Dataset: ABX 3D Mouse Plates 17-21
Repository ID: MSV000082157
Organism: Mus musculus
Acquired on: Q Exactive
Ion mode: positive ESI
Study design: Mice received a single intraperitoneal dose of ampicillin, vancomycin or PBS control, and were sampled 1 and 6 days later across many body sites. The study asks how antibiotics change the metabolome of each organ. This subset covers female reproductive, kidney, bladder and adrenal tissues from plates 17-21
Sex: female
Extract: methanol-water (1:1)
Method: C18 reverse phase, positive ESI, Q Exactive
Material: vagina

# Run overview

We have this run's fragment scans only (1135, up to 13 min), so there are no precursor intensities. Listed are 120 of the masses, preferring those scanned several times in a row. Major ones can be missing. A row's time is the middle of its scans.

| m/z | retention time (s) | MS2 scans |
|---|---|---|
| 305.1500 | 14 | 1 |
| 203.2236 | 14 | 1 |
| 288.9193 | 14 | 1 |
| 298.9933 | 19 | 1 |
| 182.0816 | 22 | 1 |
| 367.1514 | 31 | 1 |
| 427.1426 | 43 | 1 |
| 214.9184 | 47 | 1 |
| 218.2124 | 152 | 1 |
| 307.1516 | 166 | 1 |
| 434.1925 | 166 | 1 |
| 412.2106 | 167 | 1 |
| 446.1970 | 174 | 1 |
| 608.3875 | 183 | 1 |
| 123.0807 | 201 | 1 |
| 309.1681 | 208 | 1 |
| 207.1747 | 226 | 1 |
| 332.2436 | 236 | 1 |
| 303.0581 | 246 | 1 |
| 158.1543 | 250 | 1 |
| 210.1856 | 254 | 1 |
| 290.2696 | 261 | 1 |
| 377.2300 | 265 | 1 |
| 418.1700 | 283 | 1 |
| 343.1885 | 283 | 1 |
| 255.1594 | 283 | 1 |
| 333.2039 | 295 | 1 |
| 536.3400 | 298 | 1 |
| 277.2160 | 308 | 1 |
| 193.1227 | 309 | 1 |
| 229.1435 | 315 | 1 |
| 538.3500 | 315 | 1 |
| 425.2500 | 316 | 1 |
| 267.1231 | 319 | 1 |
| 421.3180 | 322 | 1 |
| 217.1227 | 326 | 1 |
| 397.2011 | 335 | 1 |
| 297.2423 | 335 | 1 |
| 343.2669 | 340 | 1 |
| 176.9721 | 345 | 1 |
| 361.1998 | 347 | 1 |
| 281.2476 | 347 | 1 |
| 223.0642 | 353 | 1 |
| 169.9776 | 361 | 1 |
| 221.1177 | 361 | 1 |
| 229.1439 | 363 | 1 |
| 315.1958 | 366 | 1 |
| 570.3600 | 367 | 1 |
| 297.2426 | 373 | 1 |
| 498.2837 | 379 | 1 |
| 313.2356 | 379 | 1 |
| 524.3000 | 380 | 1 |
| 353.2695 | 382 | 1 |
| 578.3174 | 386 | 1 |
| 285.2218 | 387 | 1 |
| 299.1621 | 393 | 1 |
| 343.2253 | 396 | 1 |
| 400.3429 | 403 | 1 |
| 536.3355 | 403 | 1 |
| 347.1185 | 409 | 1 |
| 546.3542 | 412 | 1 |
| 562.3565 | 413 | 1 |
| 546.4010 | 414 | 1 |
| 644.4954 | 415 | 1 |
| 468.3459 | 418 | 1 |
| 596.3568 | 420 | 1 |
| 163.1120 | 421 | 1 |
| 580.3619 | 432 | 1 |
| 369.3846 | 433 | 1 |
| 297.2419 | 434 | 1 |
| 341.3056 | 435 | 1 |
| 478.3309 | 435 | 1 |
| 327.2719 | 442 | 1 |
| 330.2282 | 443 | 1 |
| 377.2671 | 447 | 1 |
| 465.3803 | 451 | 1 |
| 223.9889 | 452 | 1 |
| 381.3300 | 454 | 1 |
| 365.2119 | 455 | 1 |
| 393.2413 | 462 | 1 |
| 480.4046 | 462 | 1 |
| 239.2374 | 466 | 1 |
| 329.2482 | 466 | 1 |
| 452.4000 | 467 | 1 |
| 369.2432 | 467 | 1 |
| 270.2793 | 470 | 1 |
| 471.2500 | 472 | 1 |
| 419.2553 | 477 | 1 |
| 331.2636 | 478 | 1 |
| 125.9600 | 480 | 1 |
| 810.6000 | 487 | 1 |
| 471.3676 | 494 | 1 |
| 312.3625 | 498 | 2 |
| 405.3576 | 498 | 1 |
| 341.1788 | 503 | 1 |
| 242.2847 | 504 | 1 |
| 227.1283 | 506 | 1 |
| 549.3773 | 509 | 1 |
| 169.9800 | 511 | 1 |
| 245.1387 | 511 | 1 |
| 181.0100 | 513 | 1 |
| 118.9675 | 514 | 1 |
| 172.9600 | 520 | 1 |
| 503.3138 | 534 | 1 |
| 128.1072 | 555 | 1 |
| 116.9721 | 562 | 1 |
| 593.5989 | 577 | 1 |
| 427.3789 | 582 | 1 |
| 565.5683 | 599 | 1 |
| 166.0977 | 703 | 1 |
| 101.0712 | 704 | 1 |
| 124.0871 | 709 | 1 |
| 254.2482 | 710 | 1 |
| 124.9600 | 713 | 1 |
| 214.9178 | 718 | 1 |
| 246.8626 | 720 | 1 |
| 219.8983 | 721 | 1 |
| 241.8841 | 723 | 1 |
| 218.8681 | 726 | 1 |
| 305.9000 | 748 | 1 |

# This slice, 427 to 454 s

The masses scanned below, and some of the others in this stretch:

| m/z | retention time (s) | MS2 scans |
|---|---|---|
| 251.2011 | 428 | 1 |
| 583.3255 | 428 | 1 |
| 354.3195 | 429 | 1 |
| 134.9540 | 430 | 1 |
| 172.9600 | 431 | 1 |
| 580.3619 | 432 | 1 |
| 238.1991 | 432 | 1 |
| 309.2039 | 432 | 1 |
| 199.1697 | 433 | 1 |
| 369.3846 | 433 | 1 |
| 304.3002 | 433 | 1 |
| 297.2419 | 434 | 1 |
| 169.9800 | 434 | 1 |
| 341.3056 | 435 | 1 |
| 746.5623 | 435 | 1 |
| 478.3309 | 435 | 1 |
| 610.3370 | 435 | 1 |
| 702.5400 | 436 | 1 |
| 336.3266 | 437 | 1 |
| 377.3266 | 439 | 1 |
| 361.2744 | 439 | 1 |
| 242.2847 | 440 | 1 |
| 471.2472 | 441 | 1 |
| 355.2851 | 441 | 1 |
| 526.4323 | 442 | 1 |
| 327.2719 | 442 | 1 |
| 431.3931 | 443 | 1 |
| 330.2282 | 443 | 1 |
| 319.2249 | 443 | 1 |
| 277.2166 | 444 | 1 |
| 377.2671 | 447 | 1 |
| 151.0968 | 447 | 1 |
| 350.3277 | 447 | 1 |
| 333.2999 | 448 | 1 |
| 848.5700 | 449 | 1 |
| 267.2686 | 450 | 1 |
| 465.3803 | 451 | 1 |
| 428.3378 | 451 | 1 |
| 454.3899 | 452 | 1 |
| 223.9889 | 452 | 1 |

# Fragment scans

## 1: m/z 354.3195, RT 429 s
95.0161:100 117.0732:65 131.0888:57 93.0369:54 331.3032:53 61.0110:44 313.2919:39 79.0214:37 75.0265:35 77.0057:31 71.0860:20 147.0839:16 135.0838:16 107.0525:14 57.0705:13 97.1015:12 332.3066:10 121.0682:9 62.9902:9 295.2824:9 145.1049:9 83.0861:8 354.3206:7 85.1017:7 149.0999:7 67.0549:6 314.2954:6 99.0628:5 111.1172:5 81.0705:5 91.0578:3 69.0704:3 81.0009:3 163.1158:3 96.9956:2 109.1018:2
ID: Fragments with one fitting formula: 97.1015 C7H13+, 85.1017 C6H13+, 83.0861 C6H11+, 71.0860 C5H11+, 67.0549 C5H7+, 57.0705 C4H9+.

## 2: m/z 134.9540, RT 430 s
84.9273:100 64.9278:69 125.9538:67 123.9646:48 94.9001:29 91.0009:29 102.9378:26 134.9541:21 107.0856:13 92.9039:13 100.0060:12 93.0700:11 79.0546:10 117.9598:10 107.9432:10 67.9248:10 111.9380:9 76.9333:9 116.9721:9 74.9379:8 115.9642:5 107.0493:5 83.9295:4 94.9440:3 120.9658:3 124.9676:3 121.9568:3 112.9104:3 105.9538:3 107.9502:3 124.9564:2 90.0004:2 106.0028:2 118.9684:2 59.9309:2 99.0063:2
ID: Likely inorganic or metal-containing ion.

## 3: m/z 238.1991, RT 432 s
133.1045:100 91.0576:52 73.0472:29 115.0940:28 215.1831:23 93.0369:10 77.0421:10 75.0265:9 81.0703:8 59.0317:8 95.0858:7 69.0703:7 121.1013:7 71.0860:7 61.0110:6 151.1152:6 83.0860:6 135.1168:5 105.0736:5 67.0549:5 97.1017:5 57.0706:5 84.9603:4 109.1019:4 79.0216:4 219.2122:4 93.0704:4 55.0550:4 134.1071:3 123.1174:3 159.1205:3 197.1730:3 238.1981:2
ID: Unassigned.

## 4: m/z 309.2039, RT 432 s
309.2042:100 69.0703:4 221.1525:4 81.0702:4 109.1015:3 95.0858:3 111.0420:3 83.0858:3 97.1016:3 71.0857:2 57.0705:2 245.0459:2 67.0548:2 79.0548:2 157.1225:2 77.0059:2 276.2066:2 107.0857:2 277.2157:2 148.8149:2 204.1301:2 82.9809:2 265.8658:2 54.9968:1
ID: Ion formula probably C16H30NaO4+. This spectrum alone may not be enough to confirm it.
Peaks: m/z 57.0705 C4H9+; m/z 67.0548 C5H7+; m/z 69.0703 C5H9+; m/z 71.0857 C5H11+; m/z 79.0548 C6H7+; m/z 81.0702 C6H9+; m/z 83.0858 C6H11+; m/z 95.0858 C7H11+; m/z 97.1016 C7H13+; m/z 107.0857 C8H11+; m/z 109.1015 C8H13+; m/z 111.0420 C4H8NaO2+; m/z 157.1225 C9H17O2+; m/z 221.1525 C12H22NaO2+ (loss of C4H8O2); m/z 309.2042 C16H30NaO4+ (precursor)

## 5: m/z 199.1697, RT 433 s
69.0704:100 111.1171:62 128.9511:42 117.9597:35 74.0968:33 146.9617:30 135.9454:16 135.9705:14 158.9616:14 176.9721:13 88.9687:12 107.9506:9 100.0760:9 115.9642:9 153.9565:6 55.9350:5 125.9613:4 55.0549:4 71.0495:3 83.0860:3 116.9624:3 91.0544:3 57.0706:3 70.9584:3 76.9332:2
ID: Likely formula C12H22O2 ([M+H]+, ion C12H23O2+). Some main peaks are unassigned, so the spectrum may be mixed.

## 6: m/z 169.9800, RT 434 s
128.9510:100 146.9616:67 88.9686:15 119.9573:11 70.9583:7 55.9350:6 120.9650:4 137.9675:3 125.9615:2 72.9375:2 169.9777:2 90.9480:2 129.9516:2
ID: Likely inorganic or metal-containing ion.

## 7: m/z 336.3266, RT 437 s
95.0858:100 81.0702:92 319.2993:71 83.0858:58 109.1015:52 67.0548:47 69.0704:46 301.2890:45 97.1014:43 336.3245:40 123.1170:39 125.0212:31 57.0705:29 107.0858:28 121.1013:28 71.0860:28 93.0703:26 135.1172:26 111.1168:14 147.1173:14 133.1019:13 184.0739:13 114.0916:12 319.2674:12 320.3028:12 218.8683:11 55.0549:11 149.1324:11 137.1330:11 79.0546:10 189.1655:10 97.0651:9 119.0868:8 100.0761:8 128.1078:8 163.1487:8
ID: A weak lead: FA 22:2 amide, C22H41NO, [M+H]+.
Peaks: m/z 55.0549 C4H7+; m/z 57.0705 C4H9+; m/z 67.0548 C5H7+; m/z 69.0704 C5H9+; m/z 71.0860 C5H11+; m/z 79.0546 C6H7+; m/z 81.0702 C6H9+; m/z 83.0858 C6H11+; m/z 93.0703 C7H9+; m/z 95.0858 C7H11+; m/z 97.0651 C6H9O+; m/z 97.1014 C7H13+; m/z 100.0761 C5H10NO+; m/z 107.0858 C8H11+; m/z 109.1015 C8H13+; m/z 111.1168 C8H15+; m/z 114.0916 C6H12NO+; m/z 119.0868 C9H11+; m/z 121.1013 C9H13+; m/z 123.1170 C9H15+; m/z 128.1078 C7H14NO+; m/z 133.1019 C10H13+; m/z 135.1172 C10H15+; m/z 137.1330 C10H17+; m/z 147.1173 C11H15+; m/z 149.1324 C11H17+; m/z 163.1487 C12H19+; m/z 301.2890 C22H37+ (loss of H2O + NH3); m/z 319.2993 C22H39O+ (loss of NH3); m/z 336.3245 C22H42NO+ (precursor)

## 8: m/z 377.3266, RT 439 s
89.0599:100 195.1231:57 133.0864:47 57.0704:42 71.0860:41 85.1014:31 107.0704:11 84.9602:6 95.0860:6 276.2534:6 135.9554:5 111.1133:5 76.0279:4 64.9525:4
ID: Tentatively 2-[2-[2-(2-tridecoxyethoxy)ethoxy]ethoxy]ethanol, CCCCCCCCCCCCCOCCOCCOCCOCCO or a related isomer (C21H44O5, [M+H]+). Class: Organooxygen compounds.
Peaks: m/z 57.0704 C4H9+; m/z 71.0860 C5H11+; m/z 85.1014 C6H13+; m/z 95.0860 C7H11+; m/z 107.0704 C4H11O3+; m/z 195.1231 C8H19O5+

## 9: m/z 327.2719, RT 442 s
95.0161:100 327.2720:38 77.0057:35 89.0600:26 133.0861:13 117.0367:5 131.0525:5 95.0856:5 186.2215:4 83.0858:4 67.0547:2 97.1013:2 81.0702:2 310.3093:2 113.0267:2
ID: Fragments with one fitting formula: 89.0600 C4H9O2+. Often a marker: 89.0600 (polyethylene glycol unit); isomers are possible.

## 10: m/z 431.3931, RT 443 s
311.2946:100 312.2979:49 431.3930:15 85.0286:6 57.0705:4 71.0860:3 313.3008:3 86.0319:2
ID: The ion is C25H52NO4+. The selected precursor is its M+1 isotope peak.

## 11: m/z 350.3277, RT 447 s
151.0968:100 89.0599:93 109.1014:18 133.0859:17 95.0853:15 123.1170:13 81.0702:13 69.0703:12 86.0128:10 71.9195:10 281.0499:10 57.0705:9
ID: Tentatively 2-[2-(2-tridecoxyethoxy)ethoxy]ethanol, CCCCCCCCCCCCCOCCOCCOCCO or a related isomer (C19H40O4, [M+NH4]+).
Chance of each structure for C19H40O4 [M+NH4]+: 2-[2-(2-tridecoxyethoxy)ethoxy]ethanol, CCCCCCCCCCCCCOCCOCCOCCO 0.38; 2-[2-(2-tridecan-2-yloxyethoxy)ethoxy]ethanol, CCCCCCCCCCCC(C)OCCOCCOCCO 0.05; 2-[2-[2-(11-methyldodecoxy)ethoxy]ethoxy]ethanol, CC(C)CCCCCCCCCCOCCOCCOCCO 0.04; something else 0.53
Peaks: m/z 57.0705 C4H9+; m/z 69.0703 C5H9+; m/z 81.0702 C6H9+; m/z 95.0853 C7H11+; m/z 109.1014 C8H13+; m/z 123.1170 C9H15+; m/z 151.0968 C6H15O4+

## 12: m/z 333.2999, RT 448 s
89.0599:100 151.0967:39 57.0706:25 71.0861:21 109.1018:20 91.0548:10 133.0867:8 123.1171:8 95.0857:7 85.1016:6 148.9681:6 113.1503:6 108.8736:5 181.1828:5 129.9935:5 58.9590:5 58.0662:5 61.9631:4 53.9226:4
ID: Elutes with scan 11, and together they fit one molecule, C19H40O4, as [M+NH4]+ there and [M+H]+ here. Tentatively 2-[2-(2-tridecoxyethoxy)ethoxy]ethanol, CCCCCCCCCCCCCOCCOCCOCCO or a related isomer (C19H40O4, [M+H]+). Class: Organooxygen compounds.
Peaks: m/z 57.0706 C4H9+; m/z 71.0861 C5H11+; m/z 85.1016 C6H13+; m/z 91.0548 C7H7+; m/z 95.0857 C7H11+; m/z 109.1018 C8H13+; m/z 123.1171 C9H15+; m/z 151.0967 C6H15O4+

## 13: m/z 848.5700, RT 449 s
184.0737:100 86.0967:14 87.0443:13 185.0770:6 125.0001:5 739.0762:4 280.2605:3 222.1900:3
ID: Fragments with one fitting formula: 87.0443 C4H7O2+, 86.0967 C5H12N+.

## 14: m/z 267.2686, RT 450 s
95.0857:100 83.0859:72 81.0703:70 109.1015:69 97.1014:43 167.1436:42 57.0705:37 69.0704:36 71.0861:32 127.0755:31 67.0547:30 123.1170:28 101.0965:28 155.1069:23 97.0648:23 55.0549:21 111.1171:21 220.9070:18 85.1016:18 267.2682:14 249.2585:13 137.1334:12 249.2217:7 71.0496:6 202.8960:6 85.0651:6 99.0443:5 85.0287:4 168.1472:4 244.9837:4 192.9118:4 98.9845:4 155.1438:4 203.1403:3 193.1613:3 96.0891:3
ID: A weak lead: FOH 18:2, C18H34O, [M+H]+.
Peaks: m/z 55.0549 C4H7+; m/z 57.0705 C4H9+; m/z 67.0547 C5H7+; m/z 69.0704 C5H9+; m/z 71.0496 C4H7O+; m/z 71.0861 C5H11+; m/z 81.0703 C6H9+; m/z 83.0859 C6H11+; m/z 85.0651 C5H9O+; m/z 85.1016 C6H13+; m/z 95.0857 C7H11+; m/z 97.0648 C6H9O+; m/z 97.1014 C7H13+; m/z 101.0965 C6H13O+; m/z 109.1015 C8H13+; m/z 111.1171 C8H15+; m/z 123.1170 C9H15+; m/z 137.1334 C10H17+; m/z 167.1436 C11H19O+; m/z 249.2585 C18H33+ (loss of H2O); m/z 267.2682 C18H35O+ (precursor)

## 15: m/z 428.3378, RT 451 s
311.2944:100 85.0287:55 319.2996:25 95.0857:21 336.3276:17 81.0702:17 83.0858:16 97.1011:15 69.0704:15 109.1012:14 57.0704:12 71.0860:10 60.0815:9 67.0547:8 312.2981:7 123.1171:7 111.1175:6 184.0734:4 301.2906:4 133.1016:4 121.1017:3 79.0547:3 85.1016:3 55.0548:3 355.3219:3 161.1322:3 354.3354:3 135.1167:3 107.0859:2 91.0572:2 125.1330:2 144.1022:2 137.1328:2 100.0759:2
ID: CAR 17:1;O, C24H45NO5, [M+H]+; acylcarnitine by its class-specific fragments.
Peaks: m/z 57.0704 C4H9+; m/z 60.0815 C3H10N+; m/z 67.0547 C5H7+; m/z 69.0704 C5H9+; m/z 71.0860 C5H11+; m/z 81.0702 C6H9+; m/z 83.0858 C6H11+; m/z 85.0287 C4H5O2+; m/z 95.0857 C7H11+; m/z 97.1011 C7H13+; m/z 109.1012 C8H13+; m/z 111.1175 C8H15+; m/z 123.1171 C9H15+; m/z 311.2944 C20H39O2+; m/z 319.2996 C22H39O+; m/z 336.3276 C22H42NO+ (loss of C2H4O4)

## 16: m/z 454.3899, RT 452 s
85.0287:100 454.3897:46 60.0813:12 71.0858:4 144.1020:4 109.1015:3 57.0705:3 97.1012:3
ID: Lipid: CAR 20:1 (C27H51NO4, [M+H]+).
Peaks: m/z 60.0813 C3H10N+; m/z 85.0287 C4H5O2+; m/z 454.3897 C27H52NO4+ (precursor)

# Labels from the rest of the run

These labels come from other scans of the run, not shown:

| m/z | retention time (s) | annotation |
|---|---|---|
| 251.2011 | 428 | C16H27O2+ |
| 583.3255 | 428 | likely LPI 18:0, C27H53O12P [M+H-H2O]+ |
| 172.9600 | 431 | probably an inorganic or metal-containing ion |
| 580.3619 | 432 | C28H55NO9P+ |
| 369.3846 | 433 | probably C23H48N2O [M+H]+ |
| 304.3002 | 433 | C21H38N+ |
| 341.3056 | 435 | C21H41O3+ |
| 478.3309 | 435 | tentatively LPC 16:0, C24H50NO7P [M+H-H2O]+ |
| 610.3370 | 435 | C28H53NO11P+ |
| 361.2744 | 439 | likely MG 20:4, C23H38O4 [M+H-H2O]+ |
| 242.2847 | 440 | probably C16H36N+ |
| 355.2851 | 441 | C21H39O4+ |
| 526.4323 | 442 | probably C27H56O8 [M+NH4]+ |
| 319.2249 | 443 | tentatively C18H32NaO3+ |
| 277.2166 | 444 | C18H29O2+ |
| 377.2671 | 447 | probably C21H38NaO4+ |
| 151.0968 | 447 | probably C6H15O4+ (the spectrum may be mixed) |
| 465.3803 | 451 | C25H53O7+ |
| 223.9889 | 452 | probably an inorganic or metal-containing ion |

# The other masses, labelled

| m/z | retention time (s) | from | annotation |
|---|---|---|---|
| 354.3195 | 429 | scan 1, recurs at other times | unknown (perhaps background, or a peak's tail) |
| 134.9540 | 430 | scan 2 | probably an inorganic or metal-containing ion |
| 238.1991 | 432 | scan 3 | unknown |
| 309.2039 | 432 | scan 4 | tentatively C16H30NaO4+ |
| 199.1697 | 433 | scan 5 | probably C12H22O2 [M+H]+ (the spectrum may be mixed) |
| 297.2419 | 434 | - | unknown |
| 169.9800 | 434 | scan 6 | probably an inorganic or metal-containing ion |
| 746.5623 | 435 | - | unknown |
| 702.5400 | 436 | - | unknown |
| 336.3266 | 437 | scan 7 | tentatively FA 22:2 amide, C22H41NO [M+H]+, usually a lab contaminant |
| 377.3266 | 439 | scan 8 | tentatively 2-[2-[2-(2-tridecoxyethoxy)ethoxy]ethoxy]ethanol or an isomer, C21H44O5 [M+H]+, usually a lab contaminant |
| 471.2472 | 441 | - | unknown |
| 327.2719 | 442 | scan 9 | unknown |
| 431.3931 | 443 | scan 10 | perhaps an isotope peak of C25H52NO4+ |
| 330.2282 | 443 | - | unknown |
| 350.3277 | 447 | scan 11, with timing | probably [M+NH4]+ of the molecule that gives 333.2999 (tentatively 2-[2-(2-tridecoxyethoxy)ethoxy]ethanol or an isomer), usually a lab contaminant |
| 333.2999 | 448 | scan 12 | tentatively 2-[2-(2-tridecoxyethoxy)ethoxy]ethanol or an isomer, C19H40O4 [M+H]+, usually a lab contaminant |
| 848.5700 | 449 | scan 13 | unknown |
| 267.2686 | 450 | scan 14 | tentatively FOH 18:2, C18H34O [M+H]+ |
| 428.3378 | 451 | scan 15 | CAR 17:1;O, C24H45NO5 [M+H]+ |
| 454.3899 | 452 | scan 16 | CAR 20:1, C27H51NO4 [M+H]+ |

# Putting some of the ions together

- At 448 s, 2 masses probably come from one molecule, tentatively 2-[2-(2-tridecoxyethoxy)ethoxy]ethanol or an isomer (C19H40O4), usually a lab contaminant: 333.2999 [M+H]+ and 350.3277 [M+NH4]+.